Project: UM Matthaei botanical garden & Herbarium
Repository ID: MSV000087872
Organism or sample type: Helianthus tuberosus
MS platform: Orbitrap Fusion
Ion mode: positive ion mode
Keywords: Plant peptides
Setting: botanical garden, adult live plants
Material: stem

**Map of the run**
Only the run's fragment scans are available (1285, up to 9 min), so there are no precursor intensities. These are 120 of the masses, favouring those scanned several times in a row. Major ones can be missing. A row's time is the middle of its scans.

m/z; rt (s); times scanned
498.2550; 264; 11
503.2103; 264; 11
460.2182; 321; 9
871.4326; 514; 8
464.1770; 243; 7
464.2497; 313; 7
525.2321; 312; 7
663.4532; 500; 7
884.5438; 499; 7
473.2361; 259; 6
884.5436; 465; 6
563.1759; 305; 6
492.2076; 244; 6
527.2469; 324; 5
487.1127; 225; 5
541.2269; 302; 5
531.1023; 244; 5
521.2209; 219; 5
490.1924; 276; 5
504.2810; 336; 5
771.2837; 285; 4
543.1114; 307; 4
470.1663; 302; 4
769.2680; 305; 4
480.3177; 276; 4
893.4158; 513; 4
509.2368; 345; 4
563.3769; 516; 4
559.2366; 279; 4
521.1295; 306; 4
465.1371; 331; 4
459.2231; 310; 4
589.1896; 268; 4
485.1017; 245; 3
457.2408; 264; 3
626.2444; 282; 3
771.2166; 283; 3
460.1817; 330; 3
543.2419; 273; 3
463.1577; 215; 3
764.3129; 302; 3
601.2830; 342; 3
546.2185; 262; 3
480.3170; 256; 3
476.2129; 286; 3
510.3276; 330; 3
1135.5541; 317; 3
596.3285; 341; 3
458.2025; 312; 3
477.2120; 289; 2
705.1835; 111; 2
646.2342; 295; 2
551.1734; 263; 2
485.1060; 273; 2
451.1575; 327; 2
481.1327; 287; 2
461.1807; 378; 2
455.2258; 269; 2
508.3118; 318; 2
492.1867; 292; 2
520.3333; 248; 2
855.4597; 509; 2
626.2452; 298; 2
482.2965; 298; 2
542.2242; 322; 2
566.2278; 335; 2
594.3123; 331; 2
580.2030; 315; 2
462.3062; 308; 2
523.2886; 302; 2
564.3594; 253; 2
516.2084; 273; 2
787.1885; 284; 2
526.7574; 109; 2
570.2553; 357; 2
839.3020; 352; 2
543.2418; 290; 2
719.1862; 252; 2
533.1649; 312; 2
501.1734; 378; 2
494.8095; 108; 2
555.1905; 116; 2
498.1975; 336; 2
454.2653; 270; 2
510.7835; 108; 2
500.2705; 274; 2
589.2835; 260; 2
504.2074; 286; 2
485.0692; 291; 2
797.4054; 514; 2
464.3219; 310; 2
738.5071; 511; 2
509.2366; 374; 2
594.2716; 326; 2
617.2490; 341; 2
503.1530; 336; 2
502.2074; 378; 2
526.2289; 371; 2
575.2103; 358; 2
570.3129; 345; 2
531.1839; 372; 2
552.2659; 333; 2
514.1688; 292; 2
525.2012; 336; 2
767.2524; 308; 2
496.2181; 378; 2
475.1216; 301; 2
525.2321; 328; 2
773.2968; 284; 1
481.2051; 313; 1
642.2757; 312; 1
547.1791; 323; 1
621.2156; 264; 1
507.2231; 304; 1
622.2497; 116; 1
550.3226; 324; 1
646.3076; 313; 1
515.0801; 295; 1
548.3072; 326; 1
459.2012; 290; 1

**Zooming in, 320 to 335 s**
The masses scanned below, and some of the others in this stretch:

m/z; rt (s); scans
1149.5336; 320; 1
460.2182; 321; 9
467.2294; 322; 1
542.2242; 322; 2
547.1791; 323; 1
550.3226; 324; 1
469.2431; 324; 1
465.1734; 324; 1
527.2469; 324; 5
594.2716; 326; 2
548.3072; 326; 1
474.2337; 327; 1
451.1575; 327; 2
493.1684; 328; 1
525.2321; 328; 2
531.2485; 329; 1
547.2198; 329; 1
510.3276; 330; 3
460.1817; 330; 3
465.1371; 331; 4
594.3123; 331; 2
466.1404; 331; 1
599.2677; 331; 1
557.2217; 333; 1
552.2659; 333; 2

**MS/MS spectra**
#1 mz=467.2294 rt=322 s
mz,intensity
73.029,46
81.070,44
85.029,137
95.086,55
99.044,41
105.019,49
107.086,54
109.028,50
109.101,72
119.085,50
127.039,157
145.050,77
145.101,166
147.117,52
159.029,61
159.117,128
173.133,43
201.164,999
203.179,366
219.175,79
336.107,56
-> Tentative composition C24H35O9+. This scan alone may not settle the call.
Peaks:
  73.029 C3H5O2+
  81.070 C6H9+
  85.029 C4H5O2+
  95.086 C7H11+
  99.044 C5H7O2+
  105.019 C3H5O4+
  107.086 C8H11+
  109.028 C6H5O2+
  109.101 C8H13+
  119.085 C9H11+
  127.039 C6H7O3+
  145.050 C6H9O4+
  145.101 C11H13+
  147.117 C11H15+
  159.029 C6H7O5+
  159.117 C12H15+
  173.133 C13H17+
  201.164 C15H21+
  203.179 C15H23+
  219.175 C15H23O+

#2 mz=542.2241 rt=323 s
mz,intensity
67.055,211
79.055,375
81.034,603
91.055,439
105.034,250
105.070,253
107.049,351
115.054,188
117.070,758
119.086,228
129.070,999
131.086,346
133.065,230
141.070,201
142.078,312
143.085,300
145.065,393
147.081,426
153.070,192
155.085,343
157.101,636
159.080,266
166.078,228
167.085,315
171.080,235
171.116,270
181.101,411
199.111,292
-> Tentative composition C25H36NO12+. Another ion of the same compound would help confirm this.
Peaks:
  67.055 C5H7+
  79.055 C6H7+
  81.034 C5H5O+
  91.055 C7H7+
  105.034 C7H5O+
  105.070 C8H9+
  107.049 C7H7O+
  115.054 C9H7+
  117.070 C9H9+
  119.086 C9H11+
  129.070 C10H9+
  131.086 C10H11+
  133.065 C9H9O+
  141.070 C11H9+
  142.078 C11H10+•
  143.085 C11H11+
  145.065 C10H9O+
  147.081 C10H11O+
  153.070 C12H9+
  155.085 C12H11+
  157.101 C12H13+
  159.080 C11H11O+
  166.078 C13H10+•
  167.085 C13H11+
  171.080 C12H11O+
  181.101 C14H13+
  199.111 C14H15O+

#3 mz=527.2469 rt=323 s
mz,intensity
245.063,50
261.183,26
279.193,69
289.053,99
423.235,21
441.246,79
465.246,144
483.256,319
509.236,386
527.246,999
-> C24H40NaO11+; most likely C24H40O11 as [M+Na]+. No structure assigned.
Peaks:
  245.063 C8H14NaO7+
  261.183 C15H26NaO2+
  279.193 C15H28NaO3+
  289.053 C9H14NaO9+
  423.235 C21H36NaO7+ (loss of C3H4O4)
  441.246 C21H38NaO8+ (loss of C3H2O3)
  465.246 C23H38NaO8+ (loss of CH2O3)
  483.256 C23H40NaO9+ (loss of CO2)
  509.236 C24H38NaO10+ (loss of H2O)
  527.246 C24H40NaO11+ precursor

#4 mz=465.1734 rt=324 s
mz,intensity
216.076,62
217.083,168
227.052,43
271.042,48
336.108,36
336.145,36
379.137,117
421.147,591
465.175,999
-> Tentative composition C23H29O10+. This scan alone may not settle the call.

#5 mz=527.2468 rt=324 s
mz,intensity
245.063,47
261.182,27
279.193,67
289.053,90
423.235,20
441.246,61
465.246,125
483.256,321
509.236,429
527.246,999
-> C24H40NaO11+; most likely C24H40O11 as [M+Na]+. No structure assigned.
Peaks:
  245.063 C8H14NaO7+
  261.182 C15H26NaO2+
  279.193 C15H28NaO3+
  289.053 C9H14NaO9+
  423.235 C21H36NaO7+ (loss of C3H4O4)
  441.246 C21H38NaO8+ (loss of C3H2O3)
  465.246 C23H38NaO8+ (loss of CH2O3)
  483.256 C23H40NaO9+ (loss of CO2)
  509.236 C24H38NaO10+ (loss of H2O)
  527.246 C24H40NaO11+ precursor

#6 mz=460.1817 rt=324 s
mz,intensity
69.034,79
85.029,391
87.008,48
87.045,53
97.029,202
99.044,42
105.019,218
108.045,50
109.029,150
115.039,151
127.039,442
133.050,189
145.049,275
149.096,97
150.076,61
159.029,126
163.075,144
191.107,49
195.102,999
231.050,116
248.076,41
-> C20H30NO11+; most likely C20H26O11 as [M+NH4]+. No structure assigned.
Possible structures for C20H26O11 [M+NH4]+ (probability):
  0.11 C=CCc1cc(OC)c(OC2OC(COC(=O)CC(=O)O)C(O)C(O)C2O)c(OC)c1 (in silico)
  0.89 other
Peaks:
  69.034 C4H5O+
  85.029 C4H5O2+
  87.008 C3H3O3+
  87.045 C4H7O2+
  97.029 C5H5O2+
  99.044 C5H7O2+
  105.019 C3H5O4+
  109.029 C6H5O2+
  115.039 C5H7O3+
  127.039 C6H7O3+
  133.050 C5H9O4+
  145.049 C6H9O4+
  149.096 C10H13O+
  150.076 C5H12NO4+
  159.029 C6H7O5+
  163.075 C10H11O2+
  191.107 C12H15O2+
  195.102 C11H15O3+
  231.050 C9H11O7+
  248.076 C9H14NO7+

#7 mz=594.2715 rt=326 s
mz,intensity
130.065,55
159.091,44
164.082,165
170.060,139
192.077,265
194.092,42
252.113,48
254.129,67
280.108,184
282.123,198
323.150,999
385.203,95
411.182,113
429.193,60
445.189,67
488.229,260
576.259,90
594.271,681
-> C34H36N5O5+; most likely C34H35N5O5 as [M+H]+. No structure assigned.
Peaks:
  130.065 C9H8N+
  159.091 C10H11N2+
  164.082 C8H10N3O+
  170.060 C11H8NO+
  192.077 C9H10N3O2+
  194.092 C9H12N3O2+
  252.113 C15H14N3O+
  254.129 C15H16N3O+
  280.108 C16H14N3O2+
  282.123 C16H16N3O2+
  323.150 C18H19N4O2+
  411.182 C25H23N4O2+ (loss of C9H13NO3)
  429.193 C25H25N4O3+ (loss of C9H11NO2)
  445.189 C25H25N4O4+ (loss of C9H11NO)
  488.229 C27H30N5O4+ (loss of C7H6O)
  594.271 C34H36N5O5+ precursor

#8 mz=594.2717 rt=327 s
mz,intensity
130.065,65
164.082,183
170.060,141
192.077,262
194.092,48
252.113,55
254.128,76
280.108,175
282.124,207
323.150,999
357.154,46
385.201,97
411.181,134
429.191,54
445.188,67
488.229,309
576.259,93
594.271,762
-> C34H36N5O5+; most likely C34H35N5O5 as [M+H]+. No structure assigned.
Peaks:
  130.065 C9H8N+
  164.082 C8H10N3O+
  170.060 C11H8NO+
  192.077 C9H10N3O2+
  194.092 C9H12N3O2+
  252.113 C15H14N3O+
  254.128 C15H16N3O+
  280.108 C16H14N3O2+
  282.124 C16H16N3O2+
  323.150 C18H19N4O2+
  411.181 C25H23N4O2+ (loss of C9H13NO3)
  429.191 C25H25N4O3+ (loss of C9H11NO2)
  445.188 C25H25N4O4+ (loss of C9H11NO)
  488.229 C27H30N5O4+ (loss of C7H6O)
  576.259 C34H34N5O4+ (loss of H2O)
  594.271 C34H36N5O5+ precursor

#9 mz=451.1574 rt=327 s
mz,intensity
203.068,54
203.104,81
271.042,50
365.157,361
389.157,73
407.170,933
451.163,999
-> Mass differences fit CO2 to 407.170, C3H2O3 to 365.157. Tentative formulas, best first: C20H28NaO10+ 0.58. The first would be C20H28O10 as [M+Na]+. Assuming C20H28NaO10+: peaks explained: 407.170 C19H28NaO8+, 389.157 C19H26NaO7+, 365.157 C17H26NaO7+, 271.042 C9H12NaO8+, 203.104 C11H16NaO2+, 203.068 C10H12NaO3+. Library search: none.

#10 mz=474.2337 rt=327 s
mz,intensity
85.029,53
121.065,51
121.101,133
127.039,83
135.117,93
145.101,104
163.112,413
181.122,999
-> C22H36NO10+; most likely C22H32O10 as [M+NH4]+. No structure assigned.
Peaks:
  85.029 C4H5O2+
  121.065 C8H9O+
  121.101 C9H13+
  127.039 C6H7O3+
  135.117 C10H15+
  145.101 C11H13+
  163.112 C11H15O+
  181.122 C11H17O2+

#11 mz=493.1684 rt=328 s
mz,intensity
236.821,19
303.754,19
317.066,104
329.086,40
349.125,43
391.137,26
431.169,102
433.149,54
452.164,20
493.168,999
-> Tentative composition C22H30NaO11+. This scan alone may not settle the call.
Peaks:
  329.086 C12H18NaO9+ (loss of C10H12O2)
  349.125 C16H22NaO7+ (loss of C6H8O4)
  391.137 C18H24NaO8+ (loss of C4H6O3)
  431.169 C21H28NaO8+ (loss of CH2O3)
  433.149 C20H26NaO9+ (loss of C2H4O2)
  493.168 C22H30NaO11+ precursor

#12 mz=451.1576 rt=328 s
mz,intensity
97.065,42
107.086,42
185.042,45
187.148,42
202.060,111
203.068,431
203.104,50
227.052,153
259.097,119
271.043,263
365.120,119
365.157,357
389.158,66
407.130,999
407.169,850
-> C20H28NaO10+; most likely C20H28O10 as [M+Na]+. No structure assigned. This scan alone may not settle the call.
Peaks:
  97.065 C6H9O+
  107.086 C8H11+
  185.042 C6H10NaO5+
  187.148 C14H19+
  202.060 C10H11NaO3+•
  203.068 C10H12NaO3+
  227.052 C8H12NaO6+
  259.097 C15H15O4+
  271.043 C9H12NaO8+ (loss of C11H16O2)
  365.157 C17H26NaO7+ (loss of C3H2O3)
  389.158 C19H26NaO7+ (loss of CH2O3)
  407.169 C19H28NaO8+ (loss of CO2)

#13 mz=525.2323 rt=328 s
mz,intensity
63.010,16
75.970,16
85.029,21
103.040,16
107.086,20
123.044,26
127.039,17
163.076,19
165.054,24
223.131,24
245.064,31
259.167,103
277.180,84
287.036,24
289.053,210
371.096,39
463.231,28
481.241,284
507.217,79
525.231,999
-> C24H38NaO11+; most likely C24H38O11 as [M+Na]+. No structure assigned.
Peaks:
  85.029 C4H5O2+
  103.040 C4H7O3+
  107.086 C8H11+
  123.044 C7H7O2+
  127.039 C6H7O3+
  163.076 C10H11O2+
  165.054 C9H9O3+
  223.131 C11H20NaO3+
  245.064 C8H14NaO7+
  259.167 C15H24NaO2+
  277.180 C17H25O3+
  289.053 C9H14NaO9+
  463.231 C23H36NaO8+ (loss of CH2O3)
  481.241 C23H38NaO9+ (loss of CO2)
  525.231 C24H38NaO11+ precursor

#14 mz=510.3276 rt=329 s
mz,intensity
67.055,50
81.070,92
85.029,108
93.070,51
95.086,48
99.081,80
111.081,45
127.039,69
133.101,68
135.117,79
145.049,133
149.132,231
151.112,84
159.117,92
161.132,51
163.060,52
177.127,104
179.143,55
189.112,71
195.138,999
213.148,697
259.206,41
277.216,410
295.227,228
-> C24H48NO10+; most likely C24H44O10 as [M+NH4]+. No structure assigned.
Peaks:
  67.055 C5H7+
  81.070 C6H9+
  85.029 C4H5O2+
  93.070 C7H9+
  95.086 C7H11+
  99.081 C6H11O+
  111.081 C7H11O+
  127.039 C6H7O3+
  133.101 C10H13+
  135.117 C10H15+
  145.049 C6H9O4+
  149.132 C11H17+
  151.112 C10H15O+
  159.117 C12H15+
  161.132 C12H17+
  163.060 C6H11O5+
  177.127 C12H17O+
  179.143 C12H19O+
  189.112 C9H17O4+
  195.138 C12H19O2+
  213.148 C12H21O3+
  259.206 C18H27O+
  277.216 C18H29O2+

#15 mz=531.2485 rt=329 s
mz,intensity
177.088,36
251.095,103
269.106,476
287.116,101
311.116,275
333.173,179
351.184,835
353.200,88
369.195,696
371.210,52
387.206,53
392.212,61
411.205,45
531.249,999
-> Mass differences fit C6H10O5 to 369.195, C6H12O6 to 351.184. Tentative formulas, best first: C31H35N2O6+ 0.10. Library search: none.

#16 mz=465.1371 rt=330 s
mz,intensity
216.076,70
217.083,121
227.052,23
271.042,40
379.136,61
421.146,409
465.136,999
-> Comes out with scan 6, and together they fit one molecule, C20H26O11, as [M+NH4]+ there and [M+Na]+ here. So this ion is probably C20H26NaO11+.
Possible structures for C20H26O11 [M+Na]+ (probability):
  0.18 CC=Cc1cc(OC)c(OC2OC(COC(=O)CC(=O)O)C(O)C(O)C2O)c(OC)c1 (in silico)
  0.82 other
Peaks:
  216.076 C11H13NaO3+•
  217.083 C11H14NaO3+
  227.052 C8H12NaO6+
  271.042 C9H12NaO8+ (loss of C11H14O3)
  379.136 C17H24NaO8+ (loss of C3H2O3)
  421.146 C19H26NaO9+ (loss of CO2)
  465.136 C20H26NaO11+ precursor

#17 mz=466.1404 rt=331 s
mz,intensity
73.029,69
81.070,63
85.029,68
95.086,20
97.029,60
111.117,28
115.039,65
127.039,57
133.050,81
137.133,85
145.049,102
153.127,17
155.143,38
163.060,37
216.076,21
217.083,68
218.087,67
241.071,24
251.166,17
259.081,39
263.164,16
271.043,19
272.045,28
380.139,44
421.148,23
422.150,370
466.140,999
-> Mass differences fit CO2 to 422.150, C3H2O3 to 380.139. Fragments with one fitting formula: 137.133 C10H17+, 115.039 C5H7O3+, 111.117 C8H15+, 97.029 C5H5O2+, 95.086 C7H11+, 85.029 C4H5O2+, 81.070 C6H9+, 73.029 C3H5O2+. No formula scored well. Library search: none.

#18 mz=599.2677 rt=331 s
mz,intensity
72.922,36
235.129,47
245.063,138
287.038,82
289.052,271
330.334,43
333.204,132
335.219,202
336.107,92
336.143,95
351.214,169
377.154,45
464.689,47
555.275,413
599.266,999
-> C27H44NaO13+; most likely C27H44O13 as [M+Na]+. No structure assigned. Another ion of the same compound would help confirm this.
Peaks:
  245.063 C8H14NaO7+
  287.038 C9H12NaO9+
  289.052 C9H14NaO9+
  333.204 C18H30NaO4+
  335.219 C18H32NaO4+
  336.107 C13H20O10+•
  351.214 C18H32NaO5+
  599.266 C27H44NaO13+ precursor

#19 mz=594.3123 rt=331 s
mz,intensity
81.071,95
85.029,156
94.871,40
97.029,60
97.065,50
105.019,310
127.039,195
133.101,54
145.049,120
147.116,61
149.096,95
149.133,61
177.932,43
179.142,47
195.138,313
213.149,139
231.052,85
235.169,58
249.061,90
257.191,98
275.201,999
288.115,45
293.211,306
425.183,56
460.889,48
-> Elutes with scan 18, and the two masses fit one molecule, C27H44O13, as [M+Na]+ there and [M+NH4]+ here. That would make the ion C27H48NO13+.
Peaks:
  81.071 C6H9+
  85.029 C4H5O2+
  97.029 C5H5O2+
  97.065 C6H9O+
  105.019 C3H5O4+
  127.039 C6H7O3+
  133.101 C10H13+
  145.049 C6H9O4+
  147.116 C11H15+
  149.096 C10H13O+
  149.133 C11H17+
  195.138 C12H19O2+
  213.149 C12H21O3+
  231.052 C9H11O7+
  235.169 C15H23O2+
  249.061 C9H13O8+
  257.191 C18H25O+
  275.201 C18H27O2+
  293.211 C18H29O3+

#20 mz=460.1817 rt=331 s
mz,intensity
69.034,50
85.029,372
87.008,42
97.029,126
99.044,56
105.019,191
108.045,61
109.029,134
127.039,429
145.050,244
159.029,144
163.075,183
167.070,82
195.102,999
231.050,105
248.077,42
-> C20H30NO11+; most likely C20H26O11 as [M+NH4]+. No structure assigned.
Possible structures for C20H26O11 [M+NH4]+ (probability):
  0.11 C=CCc1cc(OC)c(OC2OC(COC(=O)CC(=O)O)C(O)C(O)C2O)c(OC)c1 (in silico)
  0.89 other
Peaks:
  69.034 C4H5O+
  85.029 C4H5O2+
  87.008 C3H3O3+
  97.029 C5H5O2+
  99.044 C5H7O2+
  105.019 C3H5O4+
  109.029 C6H5O2+
  127.039 C6H7O3+
  145.050 C6H9O4+
  159.029 C6H7O5+
  163.075 C10H11O2+
  167.070 C9H11O3+
  195.102 C11H15O3+
  231.050 C9H11O7+
  248.077 C9H14NO7+

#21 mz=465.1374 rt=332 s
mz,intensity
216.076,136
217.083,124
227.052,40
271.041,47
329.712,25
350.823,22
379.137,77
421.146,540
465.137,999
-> Elutes with scan 6, and the two masses fit one molecule, C20H26O11, as [M+NH4]+ there and [M+Na]+ here. So this ion is probably C20H26NaO11+.
Possible structures for C20H26O11 [M+Na]+ (probability):
  0.18 CC=Cc1cc(OC)c(OC2OC(COC(=O)CC(=O)O)C(O)C(O)C2O)c(OC)c1 (in silico)
  0.82 other
Peaks:
  216.076 C11H13NaO3+•
  217.083 C11H14NaO3+
  227.052 C8H12NaO6+
  379.137 C17H24NaO8+ (loss of C3H2O3)
  421.146 C19H26NaO9+ (loss of CO2)
  465.137 C20H26NaO11+ precursor

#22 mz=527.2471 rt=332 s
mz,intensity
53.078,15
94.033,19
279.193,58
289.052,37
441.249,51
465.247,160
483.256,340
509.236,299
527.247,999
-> C24H40NaO11+; most likely C24H40O11 as [M+Na]+. No structure assigned.
Peaks:
  279.193 C15H28NaO3+
  289.052 C9H14NaO9+
  465.247 C23H38NaO8+ (loss of CH2O3)
  483.256 C23H40NaO9+ (loss of CO2)
  509.236 C24H38NaO10+ (loss of H2O)
  527.247 C24H40NaO11+ precursor

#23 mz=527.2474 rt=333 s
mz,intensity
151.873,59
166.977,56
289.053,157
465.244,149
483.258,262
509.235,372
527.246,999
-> The ion is C24H40NaO11+. This scan alone may not settle the call.
Peaks:
  289.053 C9H14NaO9+
  483.258 C23H40NaO9+ (loss of CO2)
  509.235 C24H38NaO10+ (loss of H2O)
  527.246 C24H40NaO11+ precursor

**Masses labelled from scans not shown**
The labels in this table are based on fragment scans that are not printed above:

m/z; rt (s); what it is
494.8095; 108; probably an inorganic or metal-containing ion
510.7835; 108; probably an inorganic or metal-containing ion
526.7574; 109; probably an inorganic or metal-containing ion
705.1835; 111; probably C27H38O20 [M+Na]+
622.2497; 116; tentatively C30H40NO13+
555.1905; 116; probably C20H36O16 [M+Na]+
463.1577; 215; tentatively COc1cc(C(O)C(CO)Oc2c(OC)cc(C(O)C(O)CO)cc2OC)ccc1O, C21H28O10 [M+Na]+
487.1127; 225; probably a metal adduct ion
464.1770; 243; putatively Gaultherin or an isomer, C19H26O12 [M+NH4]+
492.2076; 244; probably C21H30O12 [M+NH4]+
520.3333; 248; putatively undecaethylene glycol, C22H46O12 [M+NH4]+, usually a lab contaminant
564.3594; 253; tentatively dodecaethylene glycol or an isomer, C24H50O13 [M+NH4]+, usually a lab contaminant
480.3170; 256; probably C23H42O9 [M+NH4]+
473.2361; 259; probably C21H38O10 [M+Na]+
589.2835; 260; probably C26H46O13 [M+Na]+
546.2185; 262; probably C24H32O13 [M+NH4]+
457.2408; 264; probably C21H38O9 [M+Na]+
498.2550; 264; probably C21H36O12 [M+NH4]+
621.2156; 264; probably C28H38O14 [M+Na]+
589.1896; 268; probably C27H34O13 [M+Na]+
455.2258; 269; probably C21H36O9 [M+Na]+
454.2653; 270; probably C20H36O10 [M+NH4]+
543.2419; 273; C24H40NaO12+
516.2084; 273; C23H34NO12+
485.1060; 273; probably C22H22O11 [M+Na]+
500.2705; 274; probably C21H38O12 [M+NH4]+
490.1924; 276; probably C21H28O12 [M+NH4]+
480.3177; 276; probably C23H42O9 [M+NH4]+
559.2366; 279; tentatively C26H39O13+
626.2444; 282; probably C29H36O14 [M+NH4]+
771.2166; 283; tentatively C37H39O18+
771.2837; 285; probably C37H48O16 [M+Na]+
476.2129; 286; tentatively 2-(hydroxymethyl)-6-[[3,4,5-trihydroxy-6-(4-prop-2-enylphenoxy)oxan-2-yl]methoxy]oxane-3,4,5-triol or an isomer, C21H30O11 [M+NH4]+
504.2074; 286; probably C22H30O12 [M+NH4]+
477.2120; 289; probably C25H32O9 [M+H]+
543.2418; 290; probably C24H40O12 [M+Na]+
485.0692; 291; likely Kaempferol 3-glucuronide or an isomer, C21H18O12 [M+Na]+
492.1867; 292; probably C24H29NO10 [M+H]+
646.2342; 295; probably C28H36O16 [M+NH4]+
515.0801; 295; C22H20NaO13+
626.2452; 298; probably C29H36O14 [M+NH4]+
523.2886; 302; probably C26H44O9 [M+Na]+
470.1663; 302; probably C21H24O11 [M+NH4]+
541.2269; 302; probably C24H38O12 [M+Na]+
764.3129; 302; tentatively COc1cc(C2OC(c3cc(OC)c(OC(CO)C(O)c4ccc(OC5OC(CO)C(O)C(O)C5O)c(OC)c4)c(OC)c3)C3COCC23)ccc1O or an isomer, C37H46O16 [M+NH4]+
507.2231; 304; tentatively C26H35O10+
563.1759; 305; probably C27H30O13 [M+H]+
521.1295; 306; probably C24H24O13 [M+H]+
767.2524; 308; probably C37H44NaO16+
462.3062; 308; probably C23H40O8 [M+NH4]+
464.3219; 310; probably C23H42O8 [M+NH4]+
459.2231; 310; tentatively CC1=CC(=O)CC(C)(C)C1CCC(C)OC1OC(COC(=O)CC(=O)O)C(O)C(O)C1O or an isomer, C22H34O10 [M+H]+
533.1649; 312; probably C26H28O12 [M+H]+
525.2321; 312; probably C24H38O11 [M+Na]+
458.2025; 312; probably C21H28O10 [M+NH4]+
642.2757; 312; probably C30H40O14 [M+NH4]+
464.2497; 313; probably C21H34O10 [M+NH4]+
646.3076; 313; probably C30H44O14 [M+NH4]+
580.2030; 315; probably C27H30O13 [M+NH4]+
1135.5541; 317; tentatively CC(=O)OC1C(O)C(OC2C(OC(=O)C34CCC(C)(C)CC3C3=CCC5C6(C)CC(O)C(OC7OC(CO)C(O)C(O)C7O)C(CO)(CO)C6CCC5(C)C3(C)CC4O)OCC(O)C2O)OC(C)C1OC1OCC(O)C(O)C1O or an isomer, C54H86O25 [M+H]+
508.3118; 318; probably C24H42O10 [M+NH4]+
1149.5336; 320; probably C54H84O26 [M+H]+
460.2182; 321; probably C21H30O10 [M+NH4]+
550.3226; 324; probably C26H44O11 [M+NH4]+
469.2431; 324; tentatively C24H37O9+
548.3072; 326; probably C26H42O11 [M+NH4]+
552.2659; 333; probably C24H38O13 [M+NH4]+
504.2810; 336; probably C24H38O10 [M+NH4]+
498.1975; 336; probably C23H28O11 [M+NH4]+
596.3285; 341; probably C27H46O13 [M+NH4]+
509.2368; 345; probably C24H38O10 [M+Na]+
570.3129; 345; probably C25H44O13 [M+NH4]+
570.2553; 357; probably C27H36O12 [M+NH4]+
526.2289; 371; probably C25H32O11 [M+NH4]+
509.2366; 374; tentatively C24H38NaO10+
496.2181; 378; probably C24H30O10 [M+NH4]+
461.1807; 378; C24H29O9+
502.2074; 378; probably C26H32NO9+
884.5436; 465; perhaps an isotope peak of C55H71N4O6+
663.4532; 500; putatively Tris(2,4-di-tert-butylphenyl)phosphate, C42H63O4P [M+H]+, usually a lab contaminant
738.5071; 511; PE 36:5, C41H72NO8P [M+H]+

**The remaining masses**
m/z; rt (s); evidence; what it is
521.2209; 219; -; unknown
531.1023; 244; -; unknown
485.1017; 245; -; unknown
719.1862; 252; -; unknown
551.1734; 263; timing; probably [M+Na]+ of the molecule that gives 546.2185 (C24H32O13)
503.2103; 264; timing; probably [M+Na]+ of the molecule that gives 498.2550 (C21H36O12)
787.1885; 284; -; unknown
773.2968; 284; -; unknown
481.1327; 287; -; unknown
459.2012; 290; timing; probably [M+H-H2O]+ of the molecule that gives 477.2120 (C25H32O9)
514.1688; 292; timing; probably [M+Na]+ of the molecule that gives 492.1867 (C24H29NO10)
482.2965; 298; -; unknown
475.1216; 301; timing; probably [M+Na]+ of the molecule that gives 470.1663 (C21H24O11)
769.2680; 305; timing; probably [M+Na]+ of the molecule that gives 764.3129 (C37H46O16)
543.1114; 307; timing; probably [M+Na]+ of the molecule that gives 521.1295 (C24H24O13)
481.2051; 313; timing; probably [M+Na]+ of the molecule that gives 459.2231 (C22H34O10)
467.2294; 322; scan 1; tentatively C24H35O9+
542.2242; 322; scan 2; tentatively C25H36NO12+
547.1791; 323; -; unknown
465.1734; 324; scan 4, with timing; tentatively C23H29O10+, though it may just be [M+Na]+ of the molecule that gives 460.2182 (C21H30O10)
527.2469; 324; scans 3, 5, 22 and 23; probably C24H40O11 [M+Na]+
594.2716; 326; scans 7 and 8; probably C34H35N5O5 [M+H]+
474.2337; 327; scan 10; probably C22H32O10 [M+NH4]+
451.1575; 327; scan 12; probably C20H28O10 [M+Na]+
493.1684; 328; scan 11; tentatively C22H30NaO11+
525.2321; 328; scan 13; probably C24H38O11 [M+Na]+
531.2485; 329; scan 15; unknown
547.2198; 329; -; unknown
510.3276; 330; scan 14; probably C24H44O10 [M+NH4]+
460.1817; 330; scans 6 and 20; probably C20H26O11 [M+NH4]+
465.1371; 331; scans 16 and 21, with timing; probably [M+Na]+ of the molecule that gives 460.1817 (C20H26O11)
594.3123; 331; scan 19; probably C27H44O13 [M+NH4]+
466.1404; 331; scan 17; unknown
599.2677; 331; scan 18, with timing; probably [M+Na]+ of the molecule that gives 594.3123 (C27H44O13)
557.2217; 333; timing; probably [M+Na]+ of the molecule that gives 552.2659 (C24H38O13)
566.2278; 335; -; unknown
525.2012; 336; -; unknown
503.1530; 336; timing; probably [M+Na]+ of the molecule that gives 498.1975 (C23H28O11)
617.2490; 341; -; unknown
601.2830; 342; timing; probably [M+Na]+ of the molecule that gives 596.3285 (C27H46O13)
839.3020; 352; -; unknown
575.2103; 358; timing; probably [M+Na]+ of the molecule that gives 570.2553 (C27H36O12)
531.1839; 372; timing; probably [M+Na]+ of the molecule that gives 526.2289 (C25H32O11)
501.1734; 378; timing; probably [M+Na]+ of the molecule that gives 496.2181 (C24H30O10)
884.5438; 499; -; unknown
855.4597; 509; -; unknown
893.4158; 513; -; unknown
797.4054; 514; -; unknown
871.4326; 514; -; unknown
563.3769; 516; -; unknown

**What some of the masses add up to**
- At 262 s, 2 masses probably come from one molecule, C24H32O13: 546.2185 [M+NH4]+ and 551.1734 [M+Na]+.
- At 264 s, 2 masses probably come from one molecule, C21H36O12: 498.2550 [M+NH4]+ and 503.2103 [M+Na]+.
- At 289 s, 2 masses probably come from one molecule, C25H32O9: 477.2120 [M+H]+ and 459.2012 [M+H-H2O]+.
- At 292 s, 2 masses probably come from one molecule, C24H29NO10: 492.1867 [M+H]+ and 514.1688 [M+Na]+.
- At 302 s, 2 masses probably come from one molecule, C21H24O11: 470.1663 [M+NH4]+ and 475.1216 [M+Na]+.
- At 302 s, 2 masses probably come from one molecule, tentatively COc1cc(C2OC(c3cc(OC)c(OC(CO)C(O)c4ccc(OC5OC(CO)C(O)C(O)C5O)c(OC)c4)c(OC)c3)C3COCC23)ccc1O or an isomer (C37H46O16): 764.3129 [M+NH4]+ and 769.2680 [M+Na]+.
- At 306 s, 2 masses probably come from one molecule, C24H24O13: 521.1295 [M+H]+ and 543.1114 [M+Na]+.
- At 310 s, 2 masses probably come from one molecule, tentatively CC1=CC(=O)CC(C)(C)C1CCC(C)OC1OC(COC(=O)CC(=O)O)C(O)C(O)C1O or an isomer (C22H34O10): 459.2231 [M+H]+ and 481.2051 [M+Na]+.
- At 330 s, 2 masses probably come from one molecule, C20H26O11: 460.1817 [M+NH4]+ and 465.1371 [M+Na]+.
- At 331 s, 2 masses probably come from one molecule, C27H44O13: 594.3123 [M+NH4]+ and 599.2677 [M+Na]+.
- At 333 s, 2 masses probably come from one molecule, C24H38O13: 552.2659 [M+NH4]+ and 557.2217 [M+Na]+.
- At 336 s, 2 masses probably come from one molecule, C23H28O11: 498.1975 [M+NH4]+ and 503.1530 [M+Na]+.
- At 341 s, 2 masses probably come from one molecule, C27H46O13: 596.3285 [M+NH4]+ and 601.2830 [M+Na]+.
- At 357 s, 2 masses probably come from one molecule, C27H36O12: 570.2553 [M+NH4]+ and 575.2103 [M+Na]+.
- At 371 s, 2 masses probably come from one molecule, C25H32O11: 526.2289 [M+NH4]+ and 531.1839 [M+Na]+.
- At 378 s, 2 masses probably come from one molecule, C24H30O10: 496.2181 [M+NH4]+ and 501.1734 [M+Na]+.